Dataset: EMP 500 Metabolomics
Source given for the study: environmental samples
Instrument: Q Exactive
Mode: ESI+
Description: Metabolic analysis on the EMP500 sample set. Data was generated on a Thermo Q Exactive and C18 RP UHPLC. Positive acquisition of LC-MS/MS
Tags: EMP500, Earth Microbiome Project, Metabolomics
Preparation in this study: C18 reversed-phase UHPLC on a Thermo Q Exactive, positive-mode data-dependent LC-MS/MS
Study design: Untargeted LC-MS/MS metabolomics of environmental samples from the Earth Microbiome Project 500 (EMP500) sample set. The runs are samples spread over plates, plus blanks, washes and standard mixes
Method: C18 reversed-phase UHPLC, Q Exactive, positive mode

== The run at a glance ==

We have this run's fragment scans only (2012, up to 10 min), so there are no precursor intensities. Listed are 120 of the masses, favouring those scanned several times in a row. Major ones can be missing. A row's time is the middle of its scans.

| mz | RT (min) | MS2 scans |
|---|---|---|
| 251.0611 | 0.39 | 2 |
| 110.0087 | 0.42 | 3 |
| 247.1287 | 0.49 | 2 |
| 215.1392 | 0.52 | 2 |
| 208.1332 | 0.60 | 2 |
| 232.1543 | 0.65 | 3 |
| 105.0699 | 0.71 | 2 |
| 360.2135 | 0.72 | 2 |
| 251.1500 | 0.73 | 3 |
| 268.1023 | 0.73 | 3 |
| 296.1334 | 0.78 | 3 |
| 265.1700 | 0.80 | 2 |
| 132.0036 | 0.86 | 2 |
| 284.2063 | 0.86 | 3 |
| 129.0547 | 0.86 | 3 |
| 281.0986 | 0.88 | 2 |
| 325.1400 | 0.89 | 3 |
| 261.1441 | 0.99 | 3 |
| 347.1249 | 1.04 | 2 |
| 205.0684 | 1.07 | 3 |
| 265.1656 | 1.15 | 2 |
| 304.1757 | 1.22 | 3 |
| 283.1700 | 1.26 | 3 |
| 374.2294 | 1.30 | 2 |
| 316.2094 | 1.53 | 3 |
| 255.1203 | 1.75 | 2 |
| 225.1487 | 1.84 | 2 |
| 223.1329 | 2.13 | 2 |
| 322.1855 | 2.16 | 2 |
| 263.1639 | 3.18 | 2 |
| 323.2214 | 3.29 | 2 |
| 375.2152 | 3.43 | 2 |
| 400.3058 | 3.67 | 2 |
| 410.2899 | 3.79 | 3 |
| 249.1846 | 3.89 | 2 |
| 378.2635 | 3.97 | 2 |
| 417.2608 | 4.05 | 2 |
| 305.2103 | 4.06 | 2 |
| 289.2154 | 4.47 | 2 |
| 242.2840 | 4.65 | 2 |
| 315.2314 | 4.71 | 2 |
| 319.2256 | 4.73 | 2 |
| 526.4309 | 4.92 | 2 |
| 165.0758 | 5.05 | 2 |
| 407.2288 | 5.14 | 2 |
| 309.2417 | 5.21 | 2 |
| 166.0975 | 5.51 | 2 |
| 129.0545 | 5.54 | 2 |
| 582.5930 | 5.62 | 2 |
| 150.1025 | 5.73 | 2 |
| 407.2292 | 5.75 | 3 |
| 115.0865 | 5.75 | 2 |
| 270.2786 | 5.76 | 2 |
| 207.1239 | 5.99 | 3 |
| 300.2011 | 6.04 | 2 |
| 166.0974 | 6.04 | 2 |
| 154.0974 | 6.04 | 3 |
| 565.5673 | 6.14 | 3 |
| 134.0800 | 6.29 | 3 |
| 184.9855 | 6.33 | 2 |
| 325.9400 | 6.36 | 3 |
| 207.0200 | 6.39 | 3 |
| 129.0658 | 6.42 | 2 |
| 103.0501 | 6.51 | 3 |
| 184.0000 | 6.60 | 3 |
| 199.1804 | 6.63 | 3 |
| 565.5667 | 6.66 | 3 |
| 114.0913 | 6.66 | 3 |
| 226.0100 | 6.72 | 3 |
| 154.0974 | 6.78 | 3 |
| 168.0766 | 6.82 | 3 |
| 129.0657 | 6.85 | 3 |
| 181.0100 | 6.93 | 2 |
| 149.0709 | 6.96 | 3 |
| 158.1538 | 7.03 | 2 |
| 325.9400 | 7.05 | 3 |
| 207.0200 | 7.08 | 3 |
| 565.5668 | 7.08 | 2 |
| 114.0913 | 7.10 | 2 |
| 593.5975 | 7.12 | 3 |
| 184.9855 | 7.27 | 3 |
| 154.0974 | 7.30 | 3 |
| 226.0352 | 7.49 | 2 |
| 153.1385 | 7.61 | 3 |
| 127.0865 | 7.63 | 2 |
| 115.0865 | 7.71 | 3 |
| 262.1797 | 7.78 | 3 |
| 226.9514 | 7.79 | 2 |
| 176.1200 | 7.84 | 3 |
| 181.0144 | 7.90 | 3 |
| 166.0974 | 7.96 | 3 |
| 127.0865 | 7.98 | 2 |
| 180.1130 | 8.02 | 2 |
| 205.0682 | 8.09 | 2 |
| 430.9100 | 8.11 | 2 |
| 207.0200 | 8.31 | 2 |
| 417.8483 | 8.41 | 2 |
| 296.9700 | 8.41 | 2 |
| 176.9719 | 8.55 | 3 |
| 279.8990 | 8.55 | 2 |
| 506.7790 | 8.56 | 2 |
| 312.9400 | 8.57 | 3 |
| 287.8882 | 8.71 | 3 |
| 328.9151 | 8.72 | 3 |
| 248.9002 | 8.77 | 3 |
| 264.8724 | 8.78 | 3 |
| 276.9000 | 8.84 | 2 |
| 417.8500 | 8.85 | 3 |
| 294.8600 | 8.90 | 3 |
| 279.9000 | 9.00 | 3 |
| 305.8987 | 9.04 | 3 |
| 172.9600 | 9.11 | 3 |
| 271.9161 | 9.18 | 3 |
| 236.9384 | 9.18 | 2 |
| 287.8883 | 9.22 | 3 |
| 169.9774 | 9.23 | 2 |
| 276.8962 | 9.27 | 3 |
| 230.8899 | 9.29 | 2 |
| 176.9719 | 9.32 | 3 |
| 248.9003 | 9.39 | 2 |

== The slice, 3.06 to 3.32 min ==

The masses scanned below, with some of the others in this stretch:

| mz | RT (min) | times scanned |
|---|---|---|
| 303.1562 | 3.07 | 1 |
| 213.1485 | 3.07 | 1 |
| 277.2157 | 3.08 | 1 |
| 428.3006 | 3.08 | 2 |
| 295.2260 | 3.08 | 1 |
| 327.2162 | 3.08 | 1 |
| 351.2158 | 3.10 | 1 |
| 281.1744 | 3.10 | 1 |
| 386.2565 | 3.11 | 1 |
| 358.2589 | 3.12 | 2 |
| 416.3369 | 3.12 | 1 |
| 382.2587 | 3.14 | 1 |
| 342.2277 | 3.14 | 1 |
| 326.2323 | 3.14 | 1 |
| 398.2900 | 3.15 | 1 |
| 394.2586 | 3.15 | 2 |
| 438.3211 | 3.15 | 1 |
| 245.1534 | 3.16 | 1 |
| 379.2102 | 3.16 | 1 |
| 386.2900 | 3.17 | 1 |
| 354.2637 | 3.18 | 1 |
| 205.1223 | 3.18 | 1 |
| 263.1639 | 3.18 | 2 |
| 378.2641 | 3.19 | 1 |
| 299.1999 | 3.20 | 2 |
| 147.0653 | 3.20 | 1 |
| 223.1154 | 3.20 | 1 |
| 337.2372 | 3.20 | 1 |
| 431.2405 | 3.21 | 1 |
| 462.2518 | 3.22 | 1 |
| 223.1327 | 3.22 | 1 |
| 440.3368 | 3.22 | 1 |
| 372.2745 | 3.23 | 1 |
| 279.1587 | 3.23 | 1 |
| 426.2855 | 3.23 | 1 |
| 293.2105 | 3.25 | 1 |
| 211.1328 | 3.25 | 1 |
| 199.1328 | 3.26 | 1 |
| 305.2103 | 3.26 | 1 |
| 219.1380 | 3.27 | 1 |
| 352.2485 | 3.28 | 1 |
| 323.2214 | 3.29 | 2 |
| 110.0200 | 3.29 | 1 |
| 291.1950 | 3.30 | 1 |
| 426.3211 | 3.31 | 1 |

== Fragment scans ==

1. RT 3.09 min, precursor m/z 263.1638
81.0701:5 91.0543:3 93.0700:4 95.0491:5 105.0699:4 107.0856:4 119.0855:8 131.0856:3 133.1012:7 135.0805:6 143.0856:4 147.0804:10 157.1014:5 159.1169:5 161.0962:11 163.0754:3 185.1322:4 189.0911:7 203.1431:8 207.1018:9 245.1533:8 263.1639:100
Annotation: Assigned ions: 161.0962 C11H13O+, 147.0804 C10H11O+. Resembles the [M+H-H2O]+ spectrum of artemisinin (CC1CCC2C(C)C(=O)OC3OC4(C)CCC1C32OO4, m/z 265.1434); the precursor differs by +CH2 -O. That gives C16H23O3+. Treat the relationship as a lead only.

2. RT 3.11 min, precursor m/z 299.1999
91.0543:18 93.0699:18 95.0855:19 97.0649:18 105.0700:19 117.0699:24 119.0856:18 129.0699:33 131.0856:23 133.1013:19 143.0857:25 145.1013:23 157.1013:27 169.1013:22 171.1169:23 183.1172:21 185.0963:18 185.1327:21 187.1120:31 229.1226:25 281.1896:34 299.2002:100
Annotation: Assigned product ions: 281.1896 C20H25O+, 187.1120 C13H15O+, 157.1013 C12H13+, 129.0699 C10H9+. Composition C20H27O2+; not identified further.

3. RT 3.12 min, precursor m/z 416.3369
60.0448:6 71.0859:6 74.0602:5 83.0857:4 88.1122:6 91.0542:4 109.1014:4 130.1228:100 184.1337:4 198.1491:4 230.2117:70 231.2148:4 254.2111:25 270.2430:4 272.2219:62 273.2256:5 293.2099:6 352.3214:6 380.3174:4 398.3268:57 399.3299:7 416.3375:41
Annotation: Peaks explained: 398.3268 C23H44NO4+, 272.2219 C15H30NO3+, 254.2111 C15H28NO2+, 230.2117 C13H28NO2+, 130.1228 C7H16NO+, 88.1122 C5H14N+. C23H46NO5+; most likely C23H45NO5 as [M+H]+. No structure assigned.

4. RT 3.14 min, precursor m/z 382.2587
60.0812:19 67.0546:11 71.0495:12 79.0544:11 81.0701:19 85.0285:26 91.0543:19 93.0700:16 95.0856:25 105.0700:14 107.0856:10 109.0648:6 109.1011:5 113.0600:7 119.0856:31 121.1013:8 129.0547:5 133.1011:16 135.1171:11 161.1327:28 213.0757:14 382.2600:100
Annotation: Fragment formulas: 161.1327 C12H17+, 119.0856 C9H11+, 95.0856 C7H11+, 85.0285 C4H5O2+. Level 3: CAR 14:3;O | C21H35NO5 | [M+H]+.

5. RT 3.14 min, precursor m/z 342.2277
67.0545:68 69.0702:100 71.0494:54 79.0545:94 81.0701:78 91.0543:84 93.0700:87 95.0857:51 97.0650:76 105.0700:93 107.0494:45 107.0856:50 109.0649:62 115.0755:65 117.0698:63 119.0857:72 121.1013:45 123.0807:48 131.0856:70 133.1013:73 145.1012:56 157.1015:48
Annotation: Fragments: 105.0700 C8H9+, 93.0700 C7H9+, 79.0545 C6H7+, 69.0702 C5H9+. C18H32NO5+; most likely C18H28O5 as [M+NH4]+. No structure assigned.

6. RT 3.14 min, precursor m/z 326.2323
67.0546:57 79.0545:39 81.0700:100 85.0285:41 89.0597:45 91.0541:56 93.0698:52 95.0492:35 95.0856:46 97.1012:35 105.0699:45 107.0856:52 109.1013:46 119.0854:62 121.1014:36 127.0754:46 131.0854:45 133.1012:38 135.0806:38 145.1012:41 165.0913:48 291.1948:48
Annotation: Peaks explained: 119.0854 C9H11+, 107.0856 C8H11+, 93.0698 C7H9+, 91.0541 C7H7+, 81.0700 C6H9+, 67.0546 C5H7+. C18H32NO4+; most likely C18H28O4 as [M+NH4]+. No structure assigned.

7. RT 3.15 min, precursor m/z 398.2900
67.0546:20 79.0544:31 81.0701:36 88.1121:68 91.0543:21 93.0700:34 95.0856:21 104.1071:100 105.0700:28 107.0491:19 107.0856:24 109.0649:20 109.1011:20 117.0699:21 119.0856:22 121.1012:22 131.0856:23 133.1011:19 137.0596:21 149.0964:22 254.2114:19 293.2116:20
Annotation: Peaks explained: 93.0700 C7H9+, 81.0701 C6H9+, 79.0544 C6H7+. Composition C22H40NO5+; not identified further.

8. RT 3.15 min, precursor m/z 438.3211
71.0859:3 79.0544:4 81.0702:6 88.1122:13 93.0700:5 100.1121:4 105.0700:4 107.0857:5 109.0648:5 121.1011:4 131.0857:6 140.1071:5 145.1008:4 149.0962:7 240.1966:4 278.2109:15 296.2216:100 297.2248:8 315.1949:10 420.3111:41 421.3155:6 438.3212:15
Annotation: Elutes with scan 3, and together they fit one molecule, C23H45NO5, as [M+H]+ there and [M+Na]+ here. Without that clue: Fragments: 420.3111 C25H42NO4+, 296.2216 C17H30NO3+, 278.2109 C17H28NO2+, 149.0962 C10H13O+, 88.1122 C5H14N+, 81.0702 C6H9+. C25H44NO5+; most likely C25H43NO5 as [M+H]+. No structure assigned.

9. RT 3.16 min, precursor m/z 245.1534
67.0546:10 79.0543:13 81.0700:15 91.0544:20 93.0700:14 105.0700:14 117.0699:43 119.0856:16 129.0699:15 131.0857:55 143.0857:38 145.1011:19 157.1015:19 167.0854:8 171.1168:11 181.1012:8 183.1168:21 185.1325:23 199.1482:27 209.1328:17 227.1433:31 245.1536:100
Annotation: Peaks explained: 143.0857 C11H11+, 131.0857 C10H11+, 117.0699 C9H9+. Composition C16H21O2+; not identified further.

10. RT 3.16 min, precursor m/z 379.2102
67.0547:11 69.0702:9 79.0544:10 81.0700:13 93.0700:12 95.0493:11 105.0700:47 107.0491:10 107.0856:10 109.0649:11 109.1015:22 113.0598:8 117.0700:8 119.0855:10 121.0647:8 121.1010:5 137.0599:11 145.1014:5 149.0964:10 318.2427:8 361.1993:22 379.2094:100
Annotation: C21H31O6+; most likely C21H30O6 as [M+H]+. No structure assigned.

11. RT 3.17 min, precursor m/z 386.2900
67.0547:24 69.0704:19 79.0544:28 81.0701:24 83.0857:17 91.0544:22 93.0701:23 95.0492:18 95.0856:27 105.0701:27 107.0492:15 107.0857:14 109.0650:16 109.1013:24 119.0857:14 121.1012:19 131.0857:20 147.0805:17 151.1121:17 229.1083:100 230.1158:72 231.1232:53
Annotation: Fragments: 231.1232 C11H19O5+, 229.1083 C11H17O5+. Tentative composition C21H40NO5+.
Candidates for C21H36O5 [M+NH4]+, with the chance of each:
- Carboprost, CCCCCC(C)(O)C=CC1C(O)CC(O)C1CC=CCCCC(=O)O (26%)
- CCCCCC(O)C=CC1C(O)CC(O)C1CC=CCCCC(=O)OC (3%)
- something else (71%)

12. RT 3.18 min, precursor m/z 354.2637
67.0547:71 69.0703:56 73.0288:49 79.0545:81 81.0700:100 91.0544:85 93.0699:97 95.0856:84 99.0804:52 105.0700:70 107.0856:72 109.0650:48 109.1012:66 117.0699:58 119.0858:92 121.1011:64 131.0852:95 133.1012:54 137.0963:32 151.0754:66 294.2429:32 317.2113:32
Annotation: Assigned product ions: 93.0699 C7H9+, 81.0700 C6H9+. Composition C20H36NO4+; not identified further.

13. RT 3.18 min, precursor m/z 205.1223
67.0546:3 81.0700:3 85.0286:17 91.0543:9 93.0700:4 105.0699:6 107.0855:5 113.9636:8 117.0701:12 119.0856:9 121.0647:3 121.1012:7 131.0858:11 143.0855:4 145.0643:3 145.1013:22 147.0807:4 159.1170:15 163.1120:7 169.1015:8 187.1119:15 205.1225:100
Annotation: Fragments: 145.1013 C11H13+, 85.0286 C4H5O2+. Composition C13H17O2+; not identified further.

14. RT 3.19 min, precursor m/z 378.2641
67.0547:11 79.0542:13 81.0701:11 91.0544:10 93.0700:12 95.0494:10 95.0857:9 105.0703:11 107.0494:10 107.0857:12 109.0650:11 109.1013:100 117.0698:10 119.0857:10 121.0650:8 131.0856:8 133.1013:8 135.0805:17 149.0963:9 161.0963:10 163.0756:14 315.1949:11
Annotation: Assigned product ions: 163.0756 C10H11O2+, 135.0805 C9H11O+, 109.1013 C8H13+, 79.0542 C6H7+. Composition C22H36NO4+; not identified further.

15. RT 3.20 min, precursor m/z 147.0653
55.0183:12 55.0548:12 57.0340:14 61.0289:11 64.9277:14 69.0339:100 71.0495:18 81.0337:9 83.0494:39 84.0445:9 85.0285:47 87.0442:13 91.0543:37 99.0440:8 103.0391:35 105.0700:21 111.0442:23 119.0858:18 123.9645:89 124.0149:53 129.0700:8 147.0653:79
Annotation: Fragment formulas: 103.0391 C4H7O3+, 85.0285 C4H5O2+, 83.0494 C5H7O+, 69.0339 C4H5O+. Composition C6H11O4+; not identified further.
Candidates, with the chance of each:
- Isosorbide, OC1COC2C(O)COC12 as [M+H]+ (21%)
- 1,5-anhydro-glucitol, OCC1OCC(O)C(O)C1O as [M+H-H2O]+ (8%)
- Arabino-2-deoxyhexose, OCC1OC(O)CC(O)C1O as [M+H-H2O]+ (7%)
- 2-[(1R)-1,2-dihydroxyethyl]oxolane-3,4-diol, OCC(O)C1OCC(O)C1O as [M+H-H2O]+ (5%)
- 5-[(1R)-1,2-dihydroxyethyl]oxolane-2,4-diol, OCC(O)C1OC(O)CC1O as [M+H-H2O]+ (3%)
- something else (56%)

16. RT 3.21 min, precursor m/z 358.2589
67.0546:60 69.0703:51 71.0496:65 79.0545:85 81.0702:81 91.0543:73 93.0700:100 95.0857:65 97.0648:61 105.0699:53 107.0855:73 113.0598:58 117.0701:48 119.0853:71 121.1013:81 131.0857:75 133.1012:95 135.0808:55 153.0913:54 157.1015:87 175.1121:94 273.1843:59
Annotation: Peaks explained: 175.1121 C12H15O+, 133.1012 C10H13+, 93.0700 C7H9+. C19H36NO5+; most likely C19H32O5 as [M+NH4]+. No structure assigned.

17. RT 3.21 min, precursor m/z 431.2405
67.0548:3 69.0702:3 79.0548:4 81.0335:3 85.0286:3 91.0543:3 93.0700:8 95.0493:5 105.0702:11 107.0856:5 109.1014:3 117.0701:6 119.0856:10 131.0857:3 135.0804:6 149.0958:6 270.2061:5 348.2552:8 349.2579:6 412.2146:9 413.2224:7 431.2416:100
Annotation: Tentative composition C23H36NaO6+. A better scan would help confirm this.

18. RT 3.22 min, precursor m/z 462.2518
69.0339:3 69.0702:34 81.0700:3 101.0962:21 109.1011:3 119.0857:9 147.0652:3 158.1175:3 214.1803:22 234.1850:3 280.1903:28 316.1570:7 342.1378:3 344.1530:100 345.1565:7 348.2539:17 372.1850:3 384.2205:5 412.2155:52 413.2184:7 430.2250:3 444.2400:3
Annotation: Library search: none. No confident formula. Fragments with one fitting formula: 119.0857 C9H11+, 69.0702 C5H9+.

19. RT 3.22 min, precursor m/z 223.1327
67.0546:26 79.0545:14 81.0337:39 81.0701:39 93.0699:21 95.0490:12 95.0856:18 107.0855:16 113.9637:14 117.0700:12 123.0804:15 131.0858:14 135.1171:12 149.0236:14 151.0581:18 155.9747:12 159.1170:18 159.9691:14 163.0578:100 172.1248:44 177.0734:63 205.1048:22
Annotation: Assigned product ions: 159.1170 C12H15+, 95.0856 C7H11+, 93.0699 C7H9+, 81.0701 C6H9+, 81.0337 C5H5O+, 67.0546 C5H7+. Composition C13H19O3+; not identified further.

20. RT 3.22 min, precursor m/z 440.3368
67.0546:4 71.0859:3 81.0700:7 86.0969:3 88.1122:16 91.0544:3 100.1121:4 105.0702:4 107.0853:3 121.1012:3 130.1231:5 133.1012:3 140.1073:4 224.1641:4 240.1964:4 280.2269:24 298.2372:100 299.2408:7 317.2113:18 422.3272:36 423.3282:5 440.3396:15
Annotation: Assigned product ions: 422.3272 C25H44NO4+, 298.2372 C17H32NO3+, 280.2269 C17H30NO2+. Tentative composition C25H46NO5+.

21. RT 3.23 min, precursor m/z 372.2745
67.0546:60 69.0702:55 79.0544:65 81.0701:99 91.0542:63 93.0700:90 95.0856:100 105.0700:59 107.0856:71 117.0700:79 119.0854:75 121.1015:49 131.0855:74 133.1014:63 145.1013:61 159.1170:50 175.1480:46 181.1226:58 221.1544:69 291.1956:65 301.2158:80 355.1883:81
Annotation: Assigned product ions: 301.2158 C20H29O2+, 95.0856 C7H11+, 93.0700 C7H9+, 81.0701 C6H9+. C20H38NO5+; most likely C20H34O5 as [M+NH4]+. No structure assigned.
Candidates for C20H34O5 [M+NH4]+, with the chance of each:
- alprostadil, CCCCCC(O)C=CC1C(O)CC(=O)C1CCCCCCC(=O)O (15%)
- Prostaglandin H1, CCCCCC(O)C=CC1C2CC(OO2)C1CCCCCCC(=O)O (5%)
- something else (80%)

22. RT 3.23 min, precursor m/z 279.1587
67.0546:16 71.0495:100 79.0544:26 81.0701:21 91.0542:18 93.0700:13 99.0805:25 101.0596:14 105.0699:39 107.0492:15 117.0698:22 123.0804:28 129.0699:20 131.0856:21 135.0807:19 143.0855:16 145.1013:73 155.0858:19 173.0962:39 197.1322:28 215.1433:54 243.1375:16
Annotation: Assigned ions: 215.1433 C15H19O+, 145.1013 C11H13+, 105.0699 C8H9+, 71.0495 C4H7O+. C16H23O4+; most likely C16H22O4 as [M+H]+. No structure assigned.

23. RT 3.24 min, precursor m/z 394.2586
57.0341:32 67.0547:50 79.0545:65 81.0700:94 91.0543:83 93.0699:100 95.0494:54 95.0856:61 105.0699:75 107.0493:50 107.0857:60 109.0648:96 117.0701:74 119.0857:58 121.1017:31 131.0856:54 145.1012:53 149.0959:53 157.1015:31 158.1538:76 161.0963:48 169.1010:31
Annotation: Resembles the [M+H-H2O]+ spectrum of Prostaglandin E2 Ethanolamide (CCCCCC(O)C=CC1C(O)CC(=O)C1CC=CCCCC(=O)NCCO, m/z 378.2639); the precursor differs by +O. That gives C22H36NO5+. The link is tentative.

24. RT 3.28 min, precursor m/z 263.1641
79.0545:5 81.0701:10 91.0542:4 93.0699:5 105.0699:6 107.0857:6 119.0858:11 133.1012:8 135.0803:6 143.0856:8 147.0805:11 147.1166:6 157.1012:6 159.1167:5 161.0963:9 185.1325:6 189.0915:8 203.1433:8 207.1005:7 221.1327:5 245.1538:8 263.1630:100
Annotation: Assigned product ions: 147.0805 C10H11O+, 119.0858 C9H11+. Composition C16H23O3+; not identified further.

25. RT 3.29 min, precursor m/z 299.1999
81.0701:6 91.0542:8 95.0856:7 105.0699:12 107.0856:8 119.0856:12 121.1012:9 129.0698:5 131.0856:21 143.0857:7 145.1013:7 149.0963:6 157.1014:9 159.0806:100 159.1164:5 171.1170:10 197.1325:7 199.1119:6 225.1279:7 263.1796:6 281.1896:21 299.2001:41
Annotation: Peaks explained: 281.1896 C20H25O+, 159.0806 C11H11O+. Composition C20H27O2+; not identified further.

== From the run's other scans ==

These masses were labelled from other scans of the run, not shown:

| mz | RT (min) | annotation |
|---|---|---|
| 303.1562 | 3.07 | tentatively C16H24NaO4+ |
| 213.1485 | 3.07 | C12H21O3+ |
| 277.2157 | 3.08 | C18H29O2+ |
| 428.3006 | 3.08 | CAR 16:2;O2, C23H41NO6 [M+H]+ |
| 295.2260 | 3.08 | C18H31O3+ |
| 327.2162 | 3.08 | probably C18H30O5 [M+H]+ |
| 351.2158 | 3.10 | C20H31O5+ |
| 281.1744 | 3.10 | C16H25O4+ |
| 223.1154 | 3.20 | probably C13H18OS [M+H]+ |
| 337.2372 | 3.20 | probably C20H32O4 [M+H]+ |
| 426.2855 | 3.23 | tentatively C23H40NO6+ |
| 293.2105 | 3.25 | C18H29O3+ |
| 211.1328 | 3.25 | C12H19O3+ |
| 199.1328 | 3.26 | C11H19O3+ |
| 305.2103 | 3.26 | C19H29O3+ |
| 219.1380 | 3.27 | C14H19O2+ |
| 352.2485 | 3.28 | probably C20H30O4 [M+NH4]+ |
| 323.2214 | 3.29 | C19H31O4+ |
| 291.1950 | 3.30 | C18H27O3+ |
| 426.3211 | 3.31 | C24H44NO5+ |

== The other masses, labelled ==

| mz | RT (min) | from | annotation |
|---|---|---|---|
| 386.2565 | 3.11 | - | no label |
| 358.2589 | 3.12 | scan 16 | probably C19H32O5 [M+NH4]+ |
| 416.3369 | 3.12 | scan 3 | probably C23H45NO5 [M+H]+ |
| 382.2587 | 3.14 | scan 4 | CAR 14:3;O, C21H35NO5 [M+H]+ |
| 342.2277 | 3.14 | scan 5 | probably C18H28O5 [M+NH4]+ |
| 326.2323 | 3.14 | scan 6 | probably C18H28O4 [M+NH4]+ |
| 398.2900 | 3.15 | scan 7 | C22H40NO5+ |
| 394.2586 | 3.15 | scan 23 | C22H36NO5+ |
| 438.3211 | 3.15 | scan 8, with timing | probably C25H43NO5 [M+H]+, though it may just be [M+Na]+ of the molecule that gives 416.3369 (C23H45NO5) |
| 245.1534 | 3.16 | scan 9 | C16H21O2+ |
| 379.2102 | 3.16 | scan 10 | probably C21H30O6 [M+H]+ |
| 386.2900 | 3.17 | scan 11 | tentatively C21H40NO5+ |
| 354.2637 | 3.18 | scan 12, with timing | probably [M+NH4]+ of the molecule that gives 337.2372 (C20H32O4) |
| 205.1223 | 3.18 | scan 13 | C13H17O2+ |
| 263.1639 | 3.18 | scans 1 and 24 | C16H23O3+ |
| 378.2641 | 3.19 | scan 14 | C22H36NO4+ |
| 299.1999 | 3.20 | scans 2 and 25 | C20H27O2+ |
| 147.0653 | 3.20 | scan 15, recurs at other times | C6H11O4+ (perhaps background, or a peak's tail) |
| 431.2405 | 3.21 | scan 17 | tentatively C23H36NaO6+ |
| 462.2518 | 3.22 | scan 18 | no label |
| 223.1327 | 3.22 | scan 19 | probably C13H19O3+ |
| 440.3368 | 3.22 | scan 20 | tentatively C25H46NO5+ |
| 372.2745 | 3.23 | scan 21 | probably C20H34O5 [M+NH4]+ |
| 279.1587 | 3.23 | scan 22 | probably C16H22O4 [M+H]+ |
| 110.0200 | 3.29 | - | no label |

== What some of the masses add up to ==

- At 3.20 min, 2 masses probably come from one molecule, C20H32O4: 337.2372 [M+H]+ and 354.2637 [M+NH4]+.